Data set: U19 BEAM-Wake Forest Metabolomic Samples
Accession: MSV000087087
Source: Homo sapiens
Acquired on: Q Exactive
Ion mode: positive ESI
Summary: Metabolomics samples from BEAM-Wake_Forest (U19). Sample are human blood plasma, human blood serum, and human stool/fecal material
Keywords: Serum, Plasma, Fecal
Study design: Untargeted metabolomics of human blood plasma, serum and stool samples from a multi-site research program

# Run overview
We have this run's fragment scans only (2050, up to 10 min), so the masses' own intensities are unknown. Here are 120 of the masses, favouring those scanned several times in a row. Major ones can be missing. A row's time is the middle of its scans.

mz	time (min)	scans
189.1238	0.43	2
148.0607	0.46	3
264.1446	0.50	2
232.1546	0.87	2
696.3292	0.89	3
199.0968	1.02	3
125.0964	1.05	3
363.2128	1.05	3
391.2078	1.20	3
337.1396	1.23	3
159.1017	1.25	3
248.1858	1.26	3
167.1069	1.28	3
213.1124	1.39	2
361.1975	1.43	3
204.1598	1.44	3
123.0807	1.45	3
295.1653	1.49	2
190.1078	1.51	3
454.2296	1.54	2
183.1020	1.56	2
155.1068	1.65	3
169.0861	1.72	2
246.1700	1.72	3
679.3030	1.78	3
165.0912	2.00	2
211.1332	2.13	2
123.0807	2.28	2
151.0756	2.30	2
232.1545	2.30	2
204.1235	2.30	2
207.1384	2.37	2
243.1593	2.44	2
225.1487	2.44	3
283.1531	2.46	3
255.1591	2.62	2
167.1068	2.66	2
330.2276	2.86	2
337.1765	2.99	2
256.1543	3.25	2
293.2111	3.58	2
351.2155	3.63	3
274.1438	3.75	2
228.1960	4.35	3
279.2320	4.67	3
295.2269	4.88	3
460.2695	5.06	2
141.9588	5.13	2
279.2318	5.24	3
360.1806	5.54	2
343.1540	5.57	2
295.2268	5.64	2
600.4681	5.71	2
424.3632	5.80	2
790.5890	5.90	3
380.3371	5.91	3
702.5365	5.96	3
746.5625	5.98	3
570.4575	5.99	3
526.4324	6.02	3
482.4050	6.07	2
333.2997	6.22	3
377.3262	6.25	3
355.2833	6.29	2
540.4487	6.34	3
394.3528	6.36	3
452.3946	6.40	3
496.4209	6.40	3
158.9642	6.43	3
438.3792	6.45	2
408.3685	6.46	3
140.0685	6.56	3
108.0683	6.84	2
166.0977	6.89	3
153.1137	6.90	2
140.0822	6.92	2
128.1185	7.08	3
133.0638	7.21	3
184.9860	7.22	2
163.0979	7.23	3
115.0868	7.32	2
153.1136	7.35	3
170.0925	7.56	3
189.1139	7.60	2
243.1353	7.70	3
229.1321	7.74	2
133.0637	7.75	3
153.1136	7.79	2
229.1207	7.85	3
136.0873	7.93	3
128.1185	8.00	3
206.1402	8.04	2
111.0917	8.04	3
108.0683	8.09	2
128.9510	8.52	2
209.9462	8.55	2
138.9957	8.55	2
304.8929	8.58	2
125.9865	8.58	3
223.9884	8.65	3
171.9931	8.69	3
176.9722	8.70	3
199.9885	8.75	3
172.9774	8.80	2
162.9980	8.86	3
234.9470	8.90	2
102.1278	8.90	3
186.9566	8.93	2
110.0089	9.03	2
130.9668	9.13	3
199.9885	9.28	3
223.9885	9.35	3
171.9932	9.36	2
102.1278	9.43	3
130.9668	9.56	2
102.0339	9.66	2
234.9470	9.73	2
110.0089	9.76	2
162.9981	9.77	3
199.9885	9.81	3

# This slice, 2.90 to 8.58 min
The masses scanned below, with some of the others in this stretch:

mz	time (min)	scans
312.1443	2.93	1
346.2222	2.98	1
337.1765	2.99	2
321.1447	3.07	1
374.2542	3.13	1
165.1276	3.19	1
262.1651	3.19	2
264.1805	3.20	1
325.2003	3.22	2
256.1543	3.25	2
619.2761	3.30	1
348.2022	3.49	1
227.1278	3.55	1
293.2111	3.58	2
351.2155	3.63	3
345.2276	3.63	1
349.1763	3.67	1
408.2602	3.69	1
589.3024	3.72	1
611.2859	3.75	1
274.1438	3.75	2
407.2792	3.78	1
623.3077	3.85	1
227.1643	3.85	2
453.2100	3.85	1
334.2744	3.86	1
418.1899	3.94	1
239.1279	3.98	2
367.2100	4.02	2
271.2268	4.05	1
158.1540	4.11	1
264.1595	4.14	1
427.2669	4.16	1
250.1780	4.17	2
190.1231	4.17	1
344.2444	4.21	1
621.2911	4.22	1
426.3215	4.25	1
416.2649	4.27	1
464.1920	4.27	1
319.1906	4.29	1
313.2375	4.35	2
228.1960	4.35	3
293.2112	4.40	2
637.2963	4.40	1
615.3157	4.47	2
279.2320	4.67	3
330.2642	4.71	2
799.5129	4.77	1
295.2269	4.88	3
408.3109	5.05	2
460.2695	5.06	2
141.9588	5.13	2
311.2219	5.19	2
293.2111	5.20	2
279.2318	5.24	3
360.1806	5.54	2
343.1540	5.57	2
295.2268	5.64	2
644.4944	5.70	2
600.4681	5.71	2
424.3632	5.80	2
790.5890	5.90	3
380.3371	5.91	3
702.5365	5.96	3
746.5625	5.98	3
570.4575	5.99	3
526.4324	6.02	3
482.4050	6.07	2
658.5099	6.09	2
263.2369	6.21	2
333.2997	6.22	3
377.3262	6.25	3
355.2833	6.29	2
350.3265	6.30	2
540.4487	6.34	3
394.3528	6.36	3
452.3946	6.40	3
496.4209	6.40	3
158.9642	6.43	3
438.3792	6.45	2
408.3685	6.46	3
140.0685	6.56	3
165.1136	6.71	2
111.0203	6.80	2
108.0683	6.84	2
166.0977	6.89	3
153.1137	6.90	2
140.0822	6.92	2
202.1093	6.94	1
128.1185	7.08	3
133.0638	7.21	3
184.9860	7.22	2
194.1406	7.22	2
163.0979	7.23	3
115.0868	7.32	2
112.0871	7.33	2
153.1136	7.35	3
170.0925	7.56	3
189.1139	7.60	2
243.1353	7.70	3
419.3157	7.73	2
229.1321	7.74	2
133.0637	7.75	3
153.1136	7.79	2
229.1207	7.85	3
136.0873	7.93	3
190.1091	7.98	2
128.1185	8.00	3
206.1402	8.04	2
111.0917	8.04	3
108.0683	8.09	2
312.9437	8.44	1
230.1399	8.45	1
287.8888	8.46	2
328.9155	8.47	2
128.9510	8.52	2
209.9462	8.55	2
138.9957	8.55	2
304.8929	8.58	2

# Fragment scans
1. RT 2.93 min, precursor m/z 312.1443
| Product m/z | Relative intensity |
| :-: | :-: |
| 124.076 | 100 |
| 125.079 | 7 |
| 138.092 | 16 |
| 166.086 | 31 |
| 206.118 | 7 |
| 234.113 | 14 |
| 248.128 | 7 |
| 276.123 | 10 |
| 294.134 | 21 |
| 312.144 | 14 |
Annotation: Ion formula C15H22NO6+; adduct and structure open.
Annotated peaks:
312.144: precursor
294.134: C15H20NO5+ (H2O lost)
276.123: C15H18NO4+ (2 H2O lost)
248.128: C14H18NO3+ (CH2O2 + H2O lost)
234.113: C13H16NO3+ (C2H6O3 lost)
206.118: C12H16NO2+
166.086: C9H12NO2+
138.092: C8H12NO+
124.076: C7H10NO+

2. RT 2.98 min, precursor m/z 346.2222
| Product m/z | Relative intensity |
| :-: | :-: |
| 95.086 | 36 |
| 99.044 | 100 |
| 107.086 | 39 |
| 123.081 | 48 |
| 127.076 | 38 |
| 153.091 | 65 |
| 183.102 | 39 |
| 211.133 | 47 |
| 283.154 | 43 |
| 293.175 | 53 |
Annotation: Likely formula C17H28O6 ([M+NH4]+, ion C17H32NO6+).
Annotated peaks:
293.175: C17H25O4+ (2 H2O + NH3 lost)
283.154: C15H23O5+
211.133: C12H19O3+
183.102: C10H15O3+
153.091: C9H13O2+
127.076: C7H11O2+
123.081: C8H11O+
107.086: C8H11+
99.044: C5H7O2+
95.086: C7H11+

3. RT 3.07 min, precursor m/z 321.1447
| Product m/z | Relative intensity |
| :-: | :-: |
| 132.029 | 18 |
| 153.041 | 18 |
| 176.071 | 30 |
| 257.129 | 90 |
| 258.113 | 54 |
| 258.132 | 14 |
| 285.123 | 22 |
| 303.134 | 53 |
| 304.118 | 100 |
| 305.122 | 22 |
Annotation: Likely formula C16H20N2O5 ([M+H]+, ion C16H21N2O5+).
Annotated peaks:
304.118: C16H18NO5+ (NH3 lost)
303.134: C16H19N2O4+ (H2O lost)
285.123: C16H17N2O3+ (2 H2O lost)
258.113: C15H16NO3+ (CH5NO2 lost)
257.129: C15H17N2O2+ (CH2O2 + H2O lost)
176.071: C10H10NO2+
132.029: C4H6NO4+

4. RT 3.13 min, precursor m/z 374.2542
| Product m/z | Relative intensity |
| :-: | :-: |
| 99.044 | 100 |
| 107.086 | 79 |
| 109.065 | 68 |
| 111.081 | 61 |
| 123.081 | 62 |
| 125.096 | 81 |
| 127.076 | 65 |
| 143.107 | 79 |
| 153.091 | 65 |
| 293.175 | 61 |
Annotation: Ion formula C19H36NO6+; adduct and structure open.
Annotated peaks:
293.175: C17H25O4+
153.091: C9H13O2+
143.107: C8H15O2+
127.076: C7H11O2+
125.096: C8H13O+
123.081: C8H11O+
111.081: C7H11O+
109.065: C7H9O+
107.086: C8H11+
99.044: C5H7O2+

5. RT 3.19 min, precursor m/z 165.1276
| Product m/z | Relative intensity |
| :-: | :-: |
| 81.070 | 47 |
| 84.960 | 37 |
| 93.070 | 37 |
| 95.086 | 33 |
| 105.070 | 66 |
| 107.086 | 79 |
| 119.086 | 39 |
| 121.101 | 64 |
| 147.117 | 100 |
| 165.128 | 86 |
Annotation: Formula only (level 4): ion C11H17O+; adduct uncertain.
Annotated peaks:
165.128: precursor
147.117: C11H15+ (H2O lost)
121.101: C9H13+ (C2H4O lost)
119.086: C9H11+ (C2H6O lost)
107.086: C8H11+ (C3H6O lost)
105.070: C8H9+ (C3H8O lost)
95.086: C7H11+ (C4H6O lost)
93.070: C7H9+ (C4H8O lost)
81.070: C6H9+ (C5H8O lost)

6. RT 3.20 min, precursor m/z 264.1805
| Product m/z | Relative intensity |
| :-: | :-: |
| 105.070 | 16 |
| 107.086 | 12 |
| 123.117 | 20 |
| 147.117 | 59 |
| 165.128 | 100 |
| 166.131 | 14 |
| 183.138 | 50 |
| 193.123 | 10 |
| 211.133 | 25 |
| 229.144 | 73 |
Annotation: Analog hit: 4-Oxododecanedioic acid | O=C(O)CCCCCCCC(=O)CCC(=O)O | [M+NH4]+ | delta +2.0157 | +H2. So [M+NH4]+ of C12H22O5. The scaffold is a hypothesis.
Annotated peaks:
229.144: C12H21O4+ (H2O + NH3 lost)
211.133: C12H19O3+ (2 H2O + NH3 lost)
193.123: C12H17O2+
183.138: C11H19O2+
165.128: C11H17O+
147.117: C11H15+
123.117: C9H15+
107.086: C8H11+

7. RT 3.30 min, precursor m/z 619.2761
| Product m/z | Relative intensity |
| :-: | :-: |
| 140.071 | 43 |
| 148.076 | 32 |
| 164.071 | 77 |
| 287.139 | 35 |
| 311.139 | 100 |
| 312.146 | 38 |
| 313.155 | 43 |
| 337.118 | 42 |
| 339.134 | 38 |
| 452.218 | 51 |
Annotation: Likely formula C33H38N4O8 ([M+H]+, ion C33H39N4O8+). Likely class: Tetrapyrroles and derivatives.
Annotated peaks:
452.218: C25H30N3O5+
339.134: C19H19N2O4+
337.118: C19H17N2O4+
313.155: C18H21N2O3+
311.139: C18H19N2O3+
287.139: C16H19N2O3+
164.071: C9H10NO2+
148.076: C9H10NO+
140.071: C7H10NO2+
Possible structures for C33H38N4O8 [M+H]+ (probability):
12% C=CC1=C(C)C(Cc2[nH]c(C3c4[nH]c(CC5NC(=O)C(C)=C5CCO)c(C)c4C(=O)C3C(=O)O)c(CCC(=O)O)c2C)NC1=O (in silico)
88% something else

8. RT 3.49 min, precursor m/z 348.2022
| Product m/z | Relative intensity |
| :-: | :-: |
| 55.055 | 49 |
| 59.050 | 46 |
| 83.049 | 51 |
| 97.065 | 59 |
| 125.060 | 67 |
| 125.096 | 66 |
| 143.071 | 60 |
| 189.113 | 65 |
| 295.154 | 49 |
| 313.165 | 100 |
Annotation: Ion formula C16H30NO7+; adduct and structure open.
Annotated peaks:
313.165: C16H25O6+ (H2O + NH3 lost)
295.154: C16H23O5+ (2 H2O + NH3 lost)
189.113: C9H17O4+
143.071: C7H11O3+
125.096: C8H13O+
125.060: C7H9O2+
97.065: C6H9O+
83.049: C5H7O+
59.050: C3H7O+
55.055: C4H7+

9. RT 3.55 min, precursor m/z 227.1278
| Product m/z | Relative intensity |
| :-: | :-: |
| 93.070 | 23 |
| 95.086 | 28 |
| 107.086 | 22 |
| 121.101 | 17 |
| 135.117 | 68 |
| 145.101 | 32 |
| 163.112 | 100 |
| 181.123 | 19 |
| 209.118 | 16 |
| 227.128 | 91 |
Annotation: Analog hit: Dihydroactinidiolide | CC1(C)CCCC2(C)OC(=O)C=C12 | [M+H]+ | delta +46.0055 | +CH2O2. That gives C12H18O4 ([M+H]+). Treat the relationship as a lead only.
Annotated peaks:
227.128: precursor
209.118: C12H17O3+ (H2O lost)
181.123: C11H17O2+ (CH2O2 lost)
163.112: C11H15O+ (CH2O2 + H2O lost)
145.101: C11H13+
135.117: C10H15+ (C2H4O4 lost)
121.101: C9H13+
107.086: C8H11+
95.086: C7H11+
93.070: C7H9+

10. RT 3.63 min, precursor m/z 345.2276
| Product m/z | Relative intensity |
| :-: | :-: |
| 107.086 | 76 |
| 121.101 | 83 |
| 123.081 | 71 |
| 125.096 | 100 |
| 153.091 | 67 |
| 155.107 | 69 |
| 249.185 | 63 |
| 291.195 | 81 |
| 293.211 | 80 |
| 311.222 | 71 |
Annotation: Ion formula C18H33O6+; adduct and structure open.
Annotated peaks:
291.195: C18H27O3+ (3 H2O lost)
249.185: C16H25O2+
155.107: C9H15O2+
153.091: C9H13O2+
125.096: C8H13O+
123.081: C8H11O+
121.101: C9H13+
107.086: C8H11+

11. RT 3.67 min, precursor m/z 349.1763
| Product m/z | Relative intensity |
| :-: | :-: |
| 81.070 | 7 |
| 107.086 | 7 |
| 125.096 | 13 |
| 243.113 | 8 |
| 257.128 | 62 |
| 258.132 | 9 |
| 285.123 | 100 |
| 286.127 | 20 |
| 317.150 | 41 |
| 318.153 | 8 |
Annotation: Likely formula C18H24N2O5 ([M+H]+, ion C18H25N2O5+).
Annotated peaks:
317.150: C17H21N2O4+ (CH4O lost)
285.123: C16H17N2O3+
257.128: C15H17N2O2+ (C3H8O3 lost)
243.113: C14H15N2O2+
125.096: C8H13O+
107.086: C8H11+
81.070: C6H9+

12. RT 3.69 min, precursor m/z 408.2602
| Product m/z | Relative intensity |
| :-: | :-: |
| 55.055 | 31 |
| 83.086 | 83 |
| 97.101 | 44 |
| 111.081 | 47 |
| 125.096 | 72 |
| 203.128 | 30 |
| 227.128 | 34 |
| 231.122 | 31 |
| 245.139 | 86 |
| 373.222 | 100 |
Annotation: Likely formula C19H34O8 ([M+NH4]+, ion C19H38NO8+).
Annotated peaks:
373.222: C19H33O7+ (H2O + NH3 lost)
245.139: C12H21O5+
231.122: C11H19O5+
203.128: C10H19O4+
125.096: C8H13O+
111.081: C7H11O+
97.101: C7H13+
83.086: C6H11+
55.055: C4H7+

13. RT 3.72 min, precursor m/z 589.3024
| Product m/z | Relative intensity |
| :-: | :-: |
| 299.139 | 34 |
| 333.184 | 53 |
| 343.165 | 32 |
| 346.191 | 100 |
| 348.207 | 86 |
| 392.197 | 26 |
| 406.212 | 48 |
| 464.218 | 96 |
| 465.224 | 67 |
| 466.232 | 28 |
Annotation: Likely formula C33H40N4O6 ([M+H]+, ion C33H41N4O6+). Likely class: Tetrapyrroles and derivatives.
Annotated peaks:
464.218: C26H30N3O5+
406.212: C24H28N3O3+
392.197: C23H26N3O3+
348.207: C22H26N3O+
346.191: C22H24N3O+
343.165: C19H23N2O4+
333.184: C21H23N3O+•
299.139: C17H19N2O3+

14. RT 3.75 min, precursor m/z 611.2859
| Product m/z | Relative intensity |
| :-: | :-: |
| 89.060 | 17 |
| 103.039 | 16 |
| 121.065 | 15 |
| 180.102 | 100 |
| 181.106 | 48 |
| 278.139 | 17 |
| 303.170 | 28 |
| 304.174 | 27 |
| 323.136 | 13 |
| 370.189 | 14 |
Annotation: Comes out with scan 13, and together they fit one molecule, C33H40N4O6, as [M+H]+ there and [M+Na]+ here. So this ion is probably C33H40N4NaO6+.
Annotated peaks:
370.189: C22H25N3NaO+
304.174: C12H27NNaO6+
303.170: C17H23N2O3+
278.139: C15H20NO4+
180.102: C10H14NO2+
121.065: C8H9O+
103.039: C4H7O3+
Possible structures for C33H40N4O6 [M+Na]+ (probability):
23% C=CC1=C(C)C(Cc2[nH]c(Cc3[nH]c(CC4NC(=O)C(C)=C4C=C)c(C)c3CCC(=O)O)c(CCC(=O)O)c2C)NC1=O
77% something else

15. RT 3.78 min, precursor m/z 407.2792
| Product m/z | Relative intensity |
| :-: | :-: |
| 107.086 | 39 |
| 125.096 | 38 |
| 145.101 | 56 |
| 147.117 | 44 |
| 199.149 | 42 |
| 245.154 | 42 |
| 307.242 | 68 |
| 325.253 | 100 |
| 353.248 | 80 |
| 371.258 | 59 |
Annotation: Likely formula C24H38O5 ([M+H]+, ion C24H39O5+). Likely class: Steroids and steroid derivatives.
Annotated peaks:
371.258: C24H35O3+ (2 H2O lost)
353.248: C24H33O2+ (3 H2O lost)
325.253: C23H33O+
307.242: C23H31+
245.154: C16H21O2+
199.149: C15H19+
147.117: C11H15+
145.101: C11H13+
125.096: C8H13O+
107.086: C8H11+
Possible structures for C24H38O5 [M+H]+ (probability):
13% 3-alpha-7-beta-12-keto, CC(CCC(=O)O)C1CCC2C3C(O)CC4CC(O)CCC4(C)C3CC(=O)C12C
11% CC(CCC(=O)O)C1CCC2C3CCC4CC(O)CCC4(C)C3C(O)C(=O)C12C
5% 3alpha,9alpha-Dihydroxy-11-oxo-5beta-cholan-24-oic Acid, CC(CCC(=O)O)C1CCC2C3CCC4CC(O)CCC4(C)C3(O)C(=O)CC12C
3% CC(CCC(=O)O)C1CC(=O)C2C3CCC4CC(O)CCC4(C)C3CC(O)C12C
68% something else

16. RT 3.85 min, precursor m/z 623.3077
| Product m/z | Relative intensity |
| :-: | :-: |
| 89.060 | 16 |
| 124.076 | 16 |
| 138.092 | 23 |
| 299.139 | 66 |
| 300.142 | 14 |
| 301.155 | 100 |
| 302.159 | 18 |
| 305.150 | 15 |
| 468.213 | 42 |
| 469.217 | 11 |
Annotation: Likely formula C33H42N4O8 ([M+H]+, ion C33H43N4O8+). Likely class: Tetrapyrroles and derivatives.
Annotated peaks:
468.213: C25H30N3O6+
305.150: C16H21N2O4+
301.155: C17H21N2O3+
299.139: C17H19N2O3+
138.092: C8H12NO+
124.076: C7H10NO+

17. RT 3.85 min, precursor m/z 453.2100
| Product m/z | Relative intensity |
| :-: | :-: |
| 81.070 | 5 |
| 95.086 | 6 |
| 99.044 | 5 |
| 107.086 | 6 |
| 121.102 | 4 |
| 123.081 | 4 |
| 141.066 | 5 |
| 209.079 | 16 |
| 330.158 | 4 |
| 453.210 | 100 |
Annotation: Likely formula C21H34O9 ([M+Na]+, ion C21H34NaO9+).
Annotated peaks:
453.210: precursor
209.079: C9H14NaO4+
123.081: C8H11O+
121.102: C9H13+
107.086: C8H11+
99.044: C5H7O2+
95.086: C7H11+
81.070: C6H9+

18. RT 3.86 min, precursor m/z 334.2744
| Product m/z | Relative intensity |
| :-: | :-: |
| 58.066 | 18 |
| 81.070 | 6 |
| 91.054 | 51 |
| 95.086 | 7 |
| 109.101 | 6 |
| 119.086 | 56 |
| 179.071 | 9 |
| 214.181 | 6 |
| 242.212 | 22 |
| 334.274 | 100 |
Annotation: Ion formula C21H36NO2+; adduct and structure open.
Annotated peaks:
334.274: precursor
242.212: C14H28NO2+ (C7H8 lost)
214.181: C12H24NO2+
119.086: C9H11+
109.101: C8H13+
95.086: C7H11+
91.054: C7H7+
81.070: C6H9+
58.066: C3H8N+

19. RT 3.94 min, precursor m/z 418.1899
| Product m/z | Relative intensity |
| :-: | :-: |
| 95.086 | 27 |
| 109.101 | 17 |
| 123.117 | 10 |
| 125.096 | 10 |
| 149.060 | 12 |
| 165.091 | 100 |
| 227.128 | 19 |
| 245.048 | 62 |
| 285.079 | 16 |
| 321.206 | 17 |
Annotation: Likely formula C19H28O7S ([M+NH4]+, ion C19H32NO7S+). Likely class: Benzopyrans.
Annotated peaks:
321.206: C19H29O4+ (H3NO3S lost)
285.079: C13H17O5S+
245.048: C10H13O5S+
227.128: C12H19O4+
165.091: C10H13O2+
149.060: C9H9O2+
125.096: C8H13O+
123.117: C9H15+
109.101: C8H13+
95.086: C7H11+
Possible structures for C19H28O7S [M+NH4]+ (probability):
21% Cc1c(C)c2c(c(C)c1OS(=O)(=O)O)CCC(C)(CCCC(C)C(=O)O)O2 (in silico)
79% something else

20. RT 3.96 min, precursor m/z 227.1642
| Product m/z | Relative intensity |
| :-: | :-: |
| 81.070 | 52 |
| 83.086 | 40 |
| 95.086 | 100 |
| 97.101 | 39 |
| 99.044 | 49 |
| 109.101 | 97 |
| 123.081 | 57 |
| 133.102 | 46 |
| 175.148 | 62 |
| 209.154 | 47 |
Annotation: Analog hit: Walleminone | C=C1CC(O)C(O)C(C)C(=O)CC2C1CC2(C)C | [M+H]+ | delta -26.0157 | -C2H2. That gives C13H22O3 ([M+H]+). The scaffold is a hypothesis.
Annotated peaks:
209.154: C13H21O2+ (H2O lost)
133.102: C10H13+
123.081: C8H11O+
109.101: C8H13+
99.044: C5H7O2+
97.101: C7H13+
95.086: C7H11+
83.086: C6H11+
81.070: C6H9+

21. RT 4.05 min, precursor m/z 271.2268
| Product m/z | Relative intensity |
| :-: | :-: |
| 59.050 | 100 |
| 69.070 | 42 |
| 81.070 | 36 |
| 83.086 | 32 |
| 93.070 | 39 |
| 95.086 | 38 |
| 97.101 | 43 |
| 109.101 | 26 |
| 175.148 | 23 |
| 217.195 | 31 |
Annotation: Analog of FA 18:2;O; mass difference -26.0157, -C2H2. So [M+H]+ of C16H30O3. Treat the relationship as a lead only.
Annotated peaks:
217.195: C16H25+ (3 H2O lost)
109.101: C8H13+
97.101: C7H13+
95.086: C7H11+
93.070: C7H9+
83.086: C6H11+
81.070: C6H9+
69.070: C5H9+
59.050: C3H7O+

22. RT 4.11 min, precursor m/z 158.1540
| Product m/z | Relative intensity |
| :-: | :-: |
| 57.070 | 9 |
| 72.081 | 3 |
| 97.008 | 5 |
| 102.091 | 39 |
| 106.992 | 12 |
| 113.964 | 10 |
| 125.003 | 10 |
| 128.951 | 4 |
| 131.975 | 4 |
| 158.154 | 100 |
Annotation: Ion formula C9H20NO+; adduct and structure open.
Annotated peaks:
158.154: precursor
102.091: C5H12NO+ (C4H8 lost)
72.081: C4H10N+ (C5H10O lost)
57.070: C4H9+

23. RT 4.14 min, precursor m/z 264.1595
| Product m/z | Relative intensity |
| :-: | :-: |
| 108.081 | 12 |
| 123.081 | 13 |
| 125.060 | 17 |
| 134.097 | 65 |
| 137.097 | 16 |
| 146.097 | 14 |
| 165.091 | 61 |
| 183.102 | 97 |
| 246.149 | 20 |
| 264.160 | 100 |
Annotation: Ion formula C15H22NO3+; adduct and structure open.
Annotated peaks:
264.160: precursor
246.149: C15H20NO2+ (H2O lost)
183.102: C10H15O3+ (C5H7N lost)
165.091: C10H13O2+ (C5H9NO lost)
146.097: C10H12N+
137.097: C9H13O+
134.097: C9H12N+
125.060: C7H9O2+
123.081: C8H11O+
108.081: C7H10N+

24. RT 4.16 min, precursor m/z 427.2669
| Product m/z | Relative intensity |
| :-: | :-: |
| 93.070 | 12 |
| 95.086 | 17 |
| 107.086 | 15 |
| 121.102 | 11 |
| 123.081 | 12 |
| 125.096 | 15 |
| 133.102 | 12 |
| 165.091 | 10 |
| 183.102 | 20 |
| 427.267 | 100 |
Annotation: Likely formula C21H40O7 ([M+Na]+, ion C21H40NaO7+). Likely class: Fatty Acyls. This ion alone may not settle the call.
Annotated peaks:
427.267: precursor
183.102: C10H15O3+
165.091: C10H13O2+
133.102: C10H13+
125.096: C8H13O+
123.081: C8H11O+
121.102: C9H13+
107.086: C8H11+
95.086: C7H11+
93.070: C7H9+

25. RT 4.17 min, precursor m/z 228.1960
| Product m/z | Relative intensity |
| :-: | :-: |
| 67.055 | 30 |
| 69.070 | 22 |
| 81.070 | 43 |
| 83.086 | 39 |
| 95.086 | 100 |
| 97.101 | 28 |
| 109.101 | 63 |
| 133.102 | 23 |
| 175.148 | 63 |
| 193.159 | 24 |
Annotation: Ion formula C13H26NO2+; adduct and structure open.
Annotated peaks:
193.159: C13H21O+ (H2O + NH3 lost)
175.148: C13H19+ (2 H2O + NH3 lost)
133.102: C10H13+
109.101: C8H13+
97.101: C7H13+
95.086: C7H11+
83.086: C6H11+
81.070: C6H9+
69.070: C5H9+
67.055: C5H7+

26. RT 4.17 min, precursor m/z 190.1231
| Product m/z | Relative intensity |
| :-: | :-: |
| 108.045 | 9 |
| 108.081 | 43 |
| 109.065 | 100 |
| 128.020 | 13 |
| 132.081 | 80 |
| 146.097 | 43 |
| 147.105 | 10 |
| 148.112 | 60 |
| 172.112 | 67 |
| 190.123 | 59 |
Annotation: Likely formula C12H15NO ([M+H]+, ion C12H16NO+).
Annotated peaks:
190.123: precursor
172.112: C12H14N+ (H2O lost)
148.112: C10H14N+ (C2H2O lost)
147.105: C10H13N+•
146.097: C10H12N+ (C2H4O lost)
132.081: C9H10N+ (C3H6O lost)
109.065: C7H9O+ (C5H7N lost)
108.081: C7H10N+ (C5H6O lost)
108.045: C6H6NO+ (C6H10 lost)

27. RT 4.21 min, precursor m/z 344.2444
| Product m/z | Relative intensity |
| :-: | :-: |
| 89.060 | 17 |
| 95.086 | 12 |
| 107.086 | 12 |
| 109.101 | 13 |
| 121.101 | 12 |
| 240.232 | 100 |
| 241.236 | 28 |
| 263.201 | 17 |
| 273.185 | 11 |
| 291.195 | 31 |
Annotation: Ion formula C18H34NO5+; adduct and structure open.
Annotated peaks:
291.195: C18H27O3+ (2 H2O + NH3 lost)
273.185: C18H25O2+
263.201: C17H27O2+
240.232: C15H30NO+
121.101: C9H13+
109.101: C8H13+
107.086: C8H11+
95.086: C7H11+

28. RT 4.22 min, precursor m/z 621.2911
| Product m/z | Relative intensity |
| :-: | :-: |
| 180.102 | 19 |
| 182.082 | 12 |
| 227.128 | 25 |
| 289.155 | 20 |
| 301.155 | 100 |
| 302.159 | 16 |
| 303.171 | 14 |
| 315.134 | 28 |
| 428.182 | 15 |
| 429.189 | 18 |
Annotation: Likely formula C33H40N4O8 ([M+H]+, ion C33H41N4O8+). Likely class: Tetrapyrroles and derivatives. A better scan would help confirm this.
Annotated peaks:
429.189: C22H27N3O6+•
428.182: C22H26N3O6+
315.134: C17H19N2O4+
303.171: C17H23N2O3+
301.155: C17H21N2O3+
289.155: C16H21N2O3+
227.128: C12H19O4+
182.082: C9H12NO3+
180.102: C10H14NO2+

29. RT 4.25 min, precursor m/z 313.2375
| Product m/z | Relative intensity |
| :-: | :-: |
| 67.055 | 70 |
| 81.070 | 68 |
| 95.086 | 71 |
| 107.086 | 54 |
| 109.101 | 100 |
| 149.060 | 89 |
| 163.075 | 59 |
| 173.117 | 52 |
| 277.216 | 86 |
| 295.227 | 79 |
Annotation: Level 3: related to FA 18:2;O, with +O (+15.9949 Da). Likely C18H32O4, observed as [M+H]+. Treat the relationship as a lead only.
Annotated peaks:
295.227: C18H31O3+ (H2O lost)
277.216: C18H29O2+ (2 H2O lost)
109.101: C8H13+
107.086: C8H11+
95.086: C7H11+
81.070: C6H9+
67.055: C5H7+

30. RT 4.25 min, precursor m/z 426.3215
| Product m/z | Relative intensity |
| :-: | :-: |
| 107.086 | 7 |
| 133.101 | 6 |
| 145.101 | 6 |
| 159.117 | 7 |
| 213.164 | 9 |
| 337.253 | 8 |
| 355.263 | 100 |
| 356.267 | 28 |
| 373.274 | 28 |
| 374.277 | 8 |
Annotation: Level 2: cholic acid | C24H40O5 | [M+NH4]+ | CC(CCC(=O)O)C1CCC2C3C(O)CC4CC(O)CCC4(C)C3CC(O)C12C. Class: Lipids and lipid-like molecules > Steroids and steroid derivatives.
Annotated peaks:
373.274: C24H37O3+ (2 H2O + NH3 lost)
355.263: C24H35O2+
337.253: C24H33O+
213.164: C16H21+
159.117: C12H15+
145.101: C11H13+
133.101: C10H13+
107.086: C8H11+

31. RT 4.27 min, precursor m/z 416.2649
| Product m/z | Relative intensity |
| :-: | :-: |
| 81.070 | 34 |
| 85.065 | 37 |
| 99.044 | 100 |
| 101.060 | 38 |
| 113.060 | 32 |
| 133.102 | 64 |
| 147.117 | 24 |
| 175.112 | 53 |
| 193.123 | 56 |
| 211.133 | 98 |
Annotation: Likely formula C21H34O7 ([M+NH4]+, ion C21H38NO7+).
Annotated peaks:
211.133: C12H19O3+
193.123: C12H17O2+
175.112: C12H15O+
147.117: C11H15+
133.102: C10H13+
113.060: C6H9O2+
101.060: C5H9O2+
99.044: C5H7O2+
85.065: C5H9O+
81.070: C6H9+

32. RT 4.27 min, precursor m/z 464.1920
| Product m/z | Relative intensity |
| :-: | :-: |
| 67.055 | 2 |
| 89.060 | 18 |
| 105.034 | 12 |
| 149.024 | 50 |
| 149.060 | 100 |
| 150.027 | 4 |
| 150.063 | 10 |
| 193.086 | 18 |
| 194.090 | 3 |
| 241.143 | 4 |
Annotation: Likely formula C23H26O9 ([M+NH4]+, ion C23H30NO9+). Likely class: Benzene and substituted derivatives.
Annotated peaks:
193.086: C11H13O3+
149.060: C9H9O2+
149.024: C8H5O3+
105.034: C7H5O+
89.060: C4H9O2+
Possible structures for C23H26O9 [M+NH4]+ (probability):
23% O=C(OCCOCCOC(=O)c1ccccc1C(=O)OCCOCCO)c1ccccc1 (in silico)
77% something else

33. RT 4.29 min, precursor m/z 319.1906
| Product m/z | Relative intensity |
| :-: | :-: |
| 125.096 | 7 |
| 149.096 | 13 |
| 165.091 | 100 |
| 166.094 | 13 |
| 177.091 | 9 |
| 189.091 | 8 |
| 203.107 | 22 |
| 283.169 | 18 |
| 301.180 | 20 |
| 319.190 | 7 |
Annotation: Ion formula C19H27O4+; adduct and structure open.
Annotated peaks:
319.190: precursor
301.180: C19H25O3+ (H2O lost)
283.169: C19H23O2+ (2 H2O lost)
203.107: C13H15O2+
189.091: C12H13O2+
177.091: C11H13O2+
165.091: C10H13O2+
149.096: C10H13O+
125.096: C8H13O+

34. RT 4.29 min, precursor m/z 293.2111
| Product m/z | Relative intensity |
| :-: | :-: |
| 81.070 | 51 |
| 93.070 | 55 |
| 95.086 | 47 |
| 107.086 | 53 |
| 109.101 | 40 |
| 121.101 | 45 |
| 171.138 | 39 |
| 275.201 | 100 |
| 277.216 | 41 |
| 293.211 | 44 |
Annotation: Ion formula C18H29O3+; adduct and structure open.
Annotated peaks:
293.211: precursor
275.201: C18H27O2+ (H2O lost)
171.138: C10H19O2+
121.101: C9H13+
109.101: C8H13+
107.086: C8H11+
95.086: C7H11+
93.070: C7H9+
81.070: C6H9+

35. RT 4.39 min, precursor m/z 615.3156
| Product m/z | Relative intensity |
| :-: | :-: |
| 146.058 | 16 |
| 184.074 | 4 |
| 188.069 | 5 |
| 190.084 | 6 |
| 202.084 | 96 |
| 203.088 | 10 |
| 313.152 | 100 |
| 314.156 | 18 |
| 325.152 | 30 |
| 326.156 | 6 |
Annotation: [M+Na]+ of C33H44N4O6, probably Urobilinogen, CCC1=C(C)C(Cc2[nH]c(Cc3[nH]c(CC4NC(=O)C(C)=C4CC)c(C)c3CCC(=O)O)c(CCC(=O)O)c2C)NC1=O. Likely class: Tetrapyrroles and derivatives.
Annotated peaks:
325.152: C17H22N2NaO3+
313.152: C16H22N2NaO3+
202.084: C10H13NNaO2+
190.084: C9H13NNaO2+
188.069: C9H11NNaO2+
146.058: C7H9NNaO+
Possible structures for C33H44N4O6 [M+Na]+ (probability):
73% Urobilinogen, CCC1=C(C)C(Cc2[nH]c(Cc3[nH]c(CC4NC(=O)C(C)=C4CC)c(C)c3CCC(=O)O)c(CCC(=O)O)c2C)NC1=O
8% CCC1=C(C)C(Cc2[nH]c(Cc3[nH]c(CC4NC(=O)C(CC)=C4C)c(C)c3CCC(=O)O)c(CCC(=O)O)c2C)NC1=O
19% something else

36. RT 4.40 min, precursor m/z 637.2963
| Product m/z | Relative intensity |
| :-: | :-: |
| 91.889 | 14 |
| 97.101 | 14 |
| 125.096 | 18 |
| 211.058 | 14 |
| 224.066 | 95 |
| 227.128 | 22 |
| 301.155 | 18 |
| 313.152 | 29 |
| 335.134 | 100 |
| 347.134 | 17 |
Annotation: Elutes with scan 35, and together they fit one molecule, C33H44N4O6, as [M+Na]+ there and [M+2Na-H]+ here. From this scan alone: Fragments with one fitting formula: 125.096 C8H13O+, 97.101 C7H13+.

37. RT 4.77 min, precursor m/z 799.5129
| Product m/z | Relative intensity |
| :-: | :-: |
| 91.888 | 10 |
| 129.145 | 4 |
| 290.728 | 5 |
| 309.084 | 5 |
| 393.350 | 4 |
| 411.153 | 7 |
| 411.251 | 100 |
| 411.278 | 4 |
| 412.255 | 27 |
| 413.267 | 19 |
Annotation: Ion formula C48H72NaO8+; adduct and structure open. A better scan would help confirm this.
Annotated peaks:
413.267: C24H38NaO4+
411.251: C24H36NaO4+

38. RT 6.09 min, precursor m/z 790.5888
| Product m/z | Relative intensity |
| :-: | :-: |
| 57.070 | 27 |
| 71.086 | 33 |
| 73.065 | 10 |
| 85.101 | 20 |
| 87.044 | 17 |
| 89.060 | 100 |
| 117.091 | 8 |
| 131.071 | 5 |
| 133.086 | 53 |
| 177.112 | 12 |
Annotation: Likely formula C39H80O14 ([M+NH4]+, ion C39H84NO14+).
Annotated peaks:
177.112: C8H17O4+
133.086: C6H13O3+
131.071: C6H11O3+
117.091: C6H13O2+
89.060: C4H9O2+
87.044: C4H7O2+
85.101: C6H13+
73.065: C4H9O+
71.086: C5H11+
57.070: C4H9+
Possible structures for C39H80O14 [M+NH4]+ (probability):
26% CCCCCCCCCCCCCOCCOCCOCCOCCOCCOCCOCCOCCOCCOCCOCCOCCOCCO
5% CC(C)CCCCCCCCCCOCCOCCOCCOCCOCCOCCOCCOCCOCCOCCOCCOCCOCCO
69% something else

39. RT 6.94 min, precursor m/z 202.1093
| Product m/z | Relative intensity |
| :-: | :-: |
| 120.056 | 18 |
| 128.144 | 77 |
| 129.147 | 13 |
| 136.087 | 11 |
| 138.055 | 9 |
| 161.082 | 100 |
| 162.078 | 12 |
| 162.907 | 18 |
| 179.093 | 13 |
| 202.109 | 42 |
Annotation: Ion formula C10H12N5+; adduct and structure open. A better scan would help confirm this.
Annotated peaks:
202.109: precursor
162.078: C7H8N5+ (C3H4 lost)
161.082: C8H9N4+ (C2H3N lost)
136.087: C7H10N3+ (C3H2N2 lost)
120.056: C6H6N3+ (C4H6N2 lost)

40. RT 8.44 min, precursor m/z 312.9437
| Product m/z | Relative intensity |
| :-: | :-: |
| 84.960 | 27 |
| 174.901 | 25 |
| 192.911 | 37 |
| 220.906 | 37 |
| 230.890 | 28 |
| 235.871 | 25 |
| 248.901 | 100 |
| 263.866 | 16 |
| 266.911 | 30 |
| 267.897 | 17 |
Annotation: Likely inorganic or metal-containing ion.

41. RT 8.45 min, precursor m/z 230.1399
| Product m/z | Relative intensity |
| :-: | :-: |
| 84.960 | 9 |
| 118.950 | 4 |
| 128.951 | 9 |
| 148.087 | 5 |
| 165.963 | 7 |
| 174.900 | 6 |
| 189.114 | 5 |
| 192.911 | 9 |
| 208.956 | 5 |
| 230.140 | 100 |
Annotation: Ion formula C12H16N5+; adduct and structure open. A better scan would help confirm this.

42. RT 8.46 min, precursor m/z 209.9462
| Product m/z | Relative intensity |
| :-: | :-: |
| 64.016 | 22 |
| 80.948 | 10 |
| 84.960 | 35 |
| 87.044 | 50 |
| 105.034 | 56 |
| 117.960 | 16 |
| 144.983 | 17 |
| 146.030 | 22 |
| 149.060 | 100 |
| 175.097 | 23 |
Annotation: Likely inorganic or metal-containing ion. A better scan would help confirm this.

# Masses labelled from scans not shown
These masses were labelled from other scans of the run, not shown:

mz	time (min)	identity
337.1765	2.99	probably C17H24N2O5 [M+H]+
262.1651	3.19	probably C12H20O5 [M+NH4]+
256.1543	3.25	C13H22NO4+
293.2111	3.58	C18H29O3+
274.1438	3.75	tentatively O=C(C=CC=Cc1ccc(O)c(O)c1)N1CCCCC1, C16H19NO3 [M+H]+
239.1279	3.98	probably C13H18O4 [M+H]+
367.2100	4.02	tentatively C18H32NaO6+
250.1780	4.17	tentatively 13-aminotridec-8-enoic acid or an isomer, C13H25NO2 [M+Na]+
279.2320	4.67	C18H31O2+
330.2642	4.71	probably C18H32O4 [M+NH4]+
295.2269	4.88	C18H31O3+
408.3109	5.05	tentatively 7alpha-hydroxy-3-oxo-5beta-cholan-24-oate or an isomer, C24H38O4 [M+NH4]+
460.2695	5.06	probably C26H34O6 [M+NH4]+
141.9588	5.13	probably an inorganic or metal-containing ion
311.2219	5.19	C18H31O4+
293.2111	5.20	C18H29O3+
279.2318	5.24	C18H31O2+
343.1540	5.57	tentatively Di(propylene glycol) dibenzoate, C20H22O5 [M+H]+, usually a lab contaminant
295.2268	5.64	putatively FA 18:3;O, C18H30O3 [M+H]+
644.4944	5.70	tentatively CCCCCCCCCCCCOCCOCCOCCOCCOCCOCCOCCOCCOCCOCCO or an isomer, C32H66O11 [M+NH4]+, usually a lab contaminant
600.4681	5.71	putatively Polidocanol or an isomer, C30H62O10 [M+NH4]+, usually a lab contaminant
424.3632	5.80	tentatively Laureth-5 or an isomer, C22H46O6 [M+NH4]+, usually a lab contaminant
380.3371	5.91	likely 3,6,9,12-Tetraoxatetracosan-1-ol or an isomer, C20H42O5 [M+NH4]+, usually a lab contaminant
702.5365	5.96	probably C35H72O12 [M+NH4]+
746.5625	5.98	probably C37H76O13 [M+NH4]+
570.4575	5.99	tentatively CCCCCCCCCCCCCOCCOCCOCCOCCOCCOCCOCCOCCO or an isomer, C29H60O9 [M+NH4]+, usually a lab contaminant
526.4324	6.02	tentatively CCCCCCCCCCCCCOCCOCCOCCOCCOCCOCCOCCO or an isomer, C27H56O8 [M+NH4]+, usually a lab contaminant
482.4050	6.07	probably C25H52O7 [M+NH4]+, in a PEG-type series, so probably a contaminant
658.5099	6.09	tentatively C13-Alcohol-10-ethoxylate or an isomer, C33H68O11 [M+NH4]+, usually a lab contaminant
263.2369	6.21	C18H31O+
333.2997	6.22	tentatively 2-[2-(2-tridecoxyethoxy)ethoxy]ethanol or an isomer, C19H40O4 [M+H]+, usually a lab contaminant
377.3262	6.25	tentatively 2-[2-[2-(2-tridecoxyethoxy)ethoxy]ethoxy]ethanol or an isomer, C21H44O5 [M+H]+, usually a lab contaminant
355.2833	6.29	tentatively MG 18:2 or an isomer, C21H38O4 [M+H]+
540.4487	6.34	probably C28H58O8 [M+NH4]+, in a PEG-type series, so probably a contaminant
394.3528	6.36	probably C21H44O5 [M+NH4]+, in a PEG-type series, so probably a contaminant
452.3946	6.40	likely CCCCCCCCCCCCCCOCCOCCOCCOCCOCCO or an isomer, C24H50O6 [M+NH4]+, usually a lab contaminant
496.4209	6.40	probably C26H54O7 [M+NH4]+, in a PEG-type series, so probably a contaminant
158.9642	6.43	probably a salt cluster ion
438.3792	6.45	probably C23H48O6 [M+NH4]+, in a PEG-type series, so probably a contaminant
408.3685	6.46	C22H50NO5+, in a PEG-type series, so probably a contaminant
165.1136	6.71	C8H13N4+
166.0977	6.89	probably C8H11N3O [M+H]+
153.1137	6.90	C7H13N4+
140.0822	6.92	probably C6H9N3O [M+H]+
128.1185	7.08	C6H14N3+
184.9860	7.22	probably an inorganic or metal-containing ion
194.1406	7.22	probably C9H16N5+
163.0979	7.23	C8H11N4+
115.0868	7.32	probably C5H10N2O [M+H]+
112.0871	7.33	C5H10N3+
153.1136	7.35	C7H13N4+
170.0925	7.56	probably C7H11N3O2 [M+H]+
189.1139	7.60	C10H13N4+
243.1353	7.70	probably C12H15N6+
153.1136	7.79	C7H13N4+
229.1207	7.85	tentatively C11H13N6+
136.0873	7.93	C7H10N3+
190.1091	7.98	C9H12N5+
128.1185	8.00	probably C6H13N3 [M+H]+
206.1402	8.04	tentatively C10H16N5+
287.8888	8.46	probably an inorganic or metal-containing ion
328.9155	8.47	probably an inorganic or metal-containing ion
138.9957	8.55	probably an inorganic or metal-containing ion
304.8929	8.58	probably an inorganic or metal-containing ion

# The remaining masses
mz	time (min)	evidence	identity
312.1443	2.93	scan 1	C15H22NO6+
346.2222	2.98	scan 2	probably C17H28O6 [M+NH4]+
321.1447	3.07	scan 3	probably C16H20N2O5 [M+H]+
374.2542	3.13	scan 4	C19H36NO6+
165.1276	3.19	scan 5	C11H17O+
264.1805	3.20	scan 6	probably C12H22O5 [M+NH4]+
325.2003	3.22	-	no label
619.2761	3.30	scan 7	probably C33H38N4O8 [M+H]+
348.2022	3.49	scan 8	C16H30NO7+
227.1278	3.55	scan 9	probably C12H18O4 [M+H]+
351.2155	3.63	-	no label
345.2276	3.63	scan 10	C18H33O6+
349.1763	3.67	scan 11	probably C18H24N2O5 [M+H]+
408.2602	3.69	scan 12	probably C19H34O8 [M+NH4]+
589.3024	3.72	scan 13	probably C33H40N4O6 [M+H]+
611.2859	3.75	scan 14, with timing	probably [M+Na]+ of the molecule that gives 589.3024 (C33H40N4O6)
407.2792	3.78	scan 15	probably C24H38O5 [M+H]+
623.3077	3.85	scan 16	probably C33H42N4O8 [M+H]+
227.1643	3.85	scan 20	probably C13H22O3 [M+H]+
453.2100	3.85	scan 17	probably C21H34O9 [M+Na]+
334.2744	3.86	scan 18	C21H36NO2+
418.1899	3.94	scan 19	probably C19H28O7S [M+NH4]+
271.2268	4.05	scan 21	probably C16H30O3 [M+H]+
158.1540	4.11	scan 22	C9H20NO+
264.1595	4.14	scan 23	C15H22NO3+
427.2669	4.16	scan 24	probably C21H40O7 [M+Na]+
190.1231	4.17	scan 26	probably C12H15NO [M+H]+
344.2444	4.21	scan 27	C18H34NO5+
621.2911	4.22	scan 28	probably C33H40N4O8 [M+H]+
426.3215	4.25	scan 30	putatively cholic acid, C24H40O5 [M+NH4]+
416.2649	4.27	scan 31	probably C21H34O7 [M+NH4]+
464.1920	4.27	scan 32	probably C23H26O9 [M+NH4]+
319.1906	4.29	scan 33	C19H27O4+
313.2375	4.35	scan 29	probably C18H32O4 [M+H]+
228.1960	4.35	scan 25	C13H26NO2+
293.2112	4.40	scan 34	C18H29O3+
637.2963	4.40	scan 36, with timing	probably [M+2Na-H]+ of the molecule that gives 615.3157 (likely Urobilinogen)
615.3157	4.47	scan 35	likely Urobilinogen, C33H44N4O6 [M+Na]+
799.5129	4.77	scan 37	probably C48H72NaO8+
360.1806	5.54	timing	probably [M+NH4]+ of the molecule that gives 343.1540 (tentatively Di(propylene glycol) dibenzoate), usually a lab contaminant
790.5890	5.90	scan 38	probably C39H80O14 [M+NH4]+
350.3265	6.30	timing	probably [M+NH4]+ of the molecule that gives 333.2997 (tentatively 2-[2-(2-tridecoxyethoxy)ethoxy]ethanol or an isomer), usually a lab contaminant
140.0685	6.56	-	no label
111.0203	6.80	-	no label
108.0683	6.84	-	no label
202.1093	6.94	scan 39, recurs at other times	probably C10H12N5+ (perhaps background, or a peak's tail)
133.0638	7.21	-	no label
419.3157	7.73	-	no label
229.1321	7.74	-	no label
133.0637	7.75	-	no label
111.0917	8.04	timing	probably [M+H-NH3]+ of the molecule that gives 128.1185 (C6H13N3)
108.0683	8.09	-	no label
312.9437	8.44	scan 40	probably an inorganic or metal-containing ion
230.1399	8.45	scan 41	probably C12H16N5+
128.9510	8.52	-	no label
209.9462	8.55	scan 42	probably an inorganic or metal-containing ion

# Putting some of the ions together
- At 3.72 min, 2 masses probably come from one molecule, C33H40N4O6: 589.3024 [M+H]+ and 611.2859 [M+Na]+.
- At 4.47 min, 2 masses probably come from one molecule, likely Urobilinogen (C33H44N4O6): 615.3157 [M+Na]+ and 637.2963 [M+2Na-H]+.
- At 5.57 min, 2 masses probably come from one molecule, tentatively Di(propylene glycol) dibenzoate (C20H22O5), usually a lab contaminant: 343.1540 [M+H]+ and 360.1806 [M+NH4]+.
- At 6.22 min, 2 masses probably come from one molecule, tentatively 2-[2-(2-tridecoxyethoxy)ethoxy]ethanol or an isomer (C19H40O4), usually a lab contaminant: 333.2997 [M+H]+ and 350.3265 [M+NH4]+.
- At 8.00 min, 2 masses probably come from one molecule, C6H13N3: 128.1185 [M+H]+ and 111.0917 [M+H-NH3]+.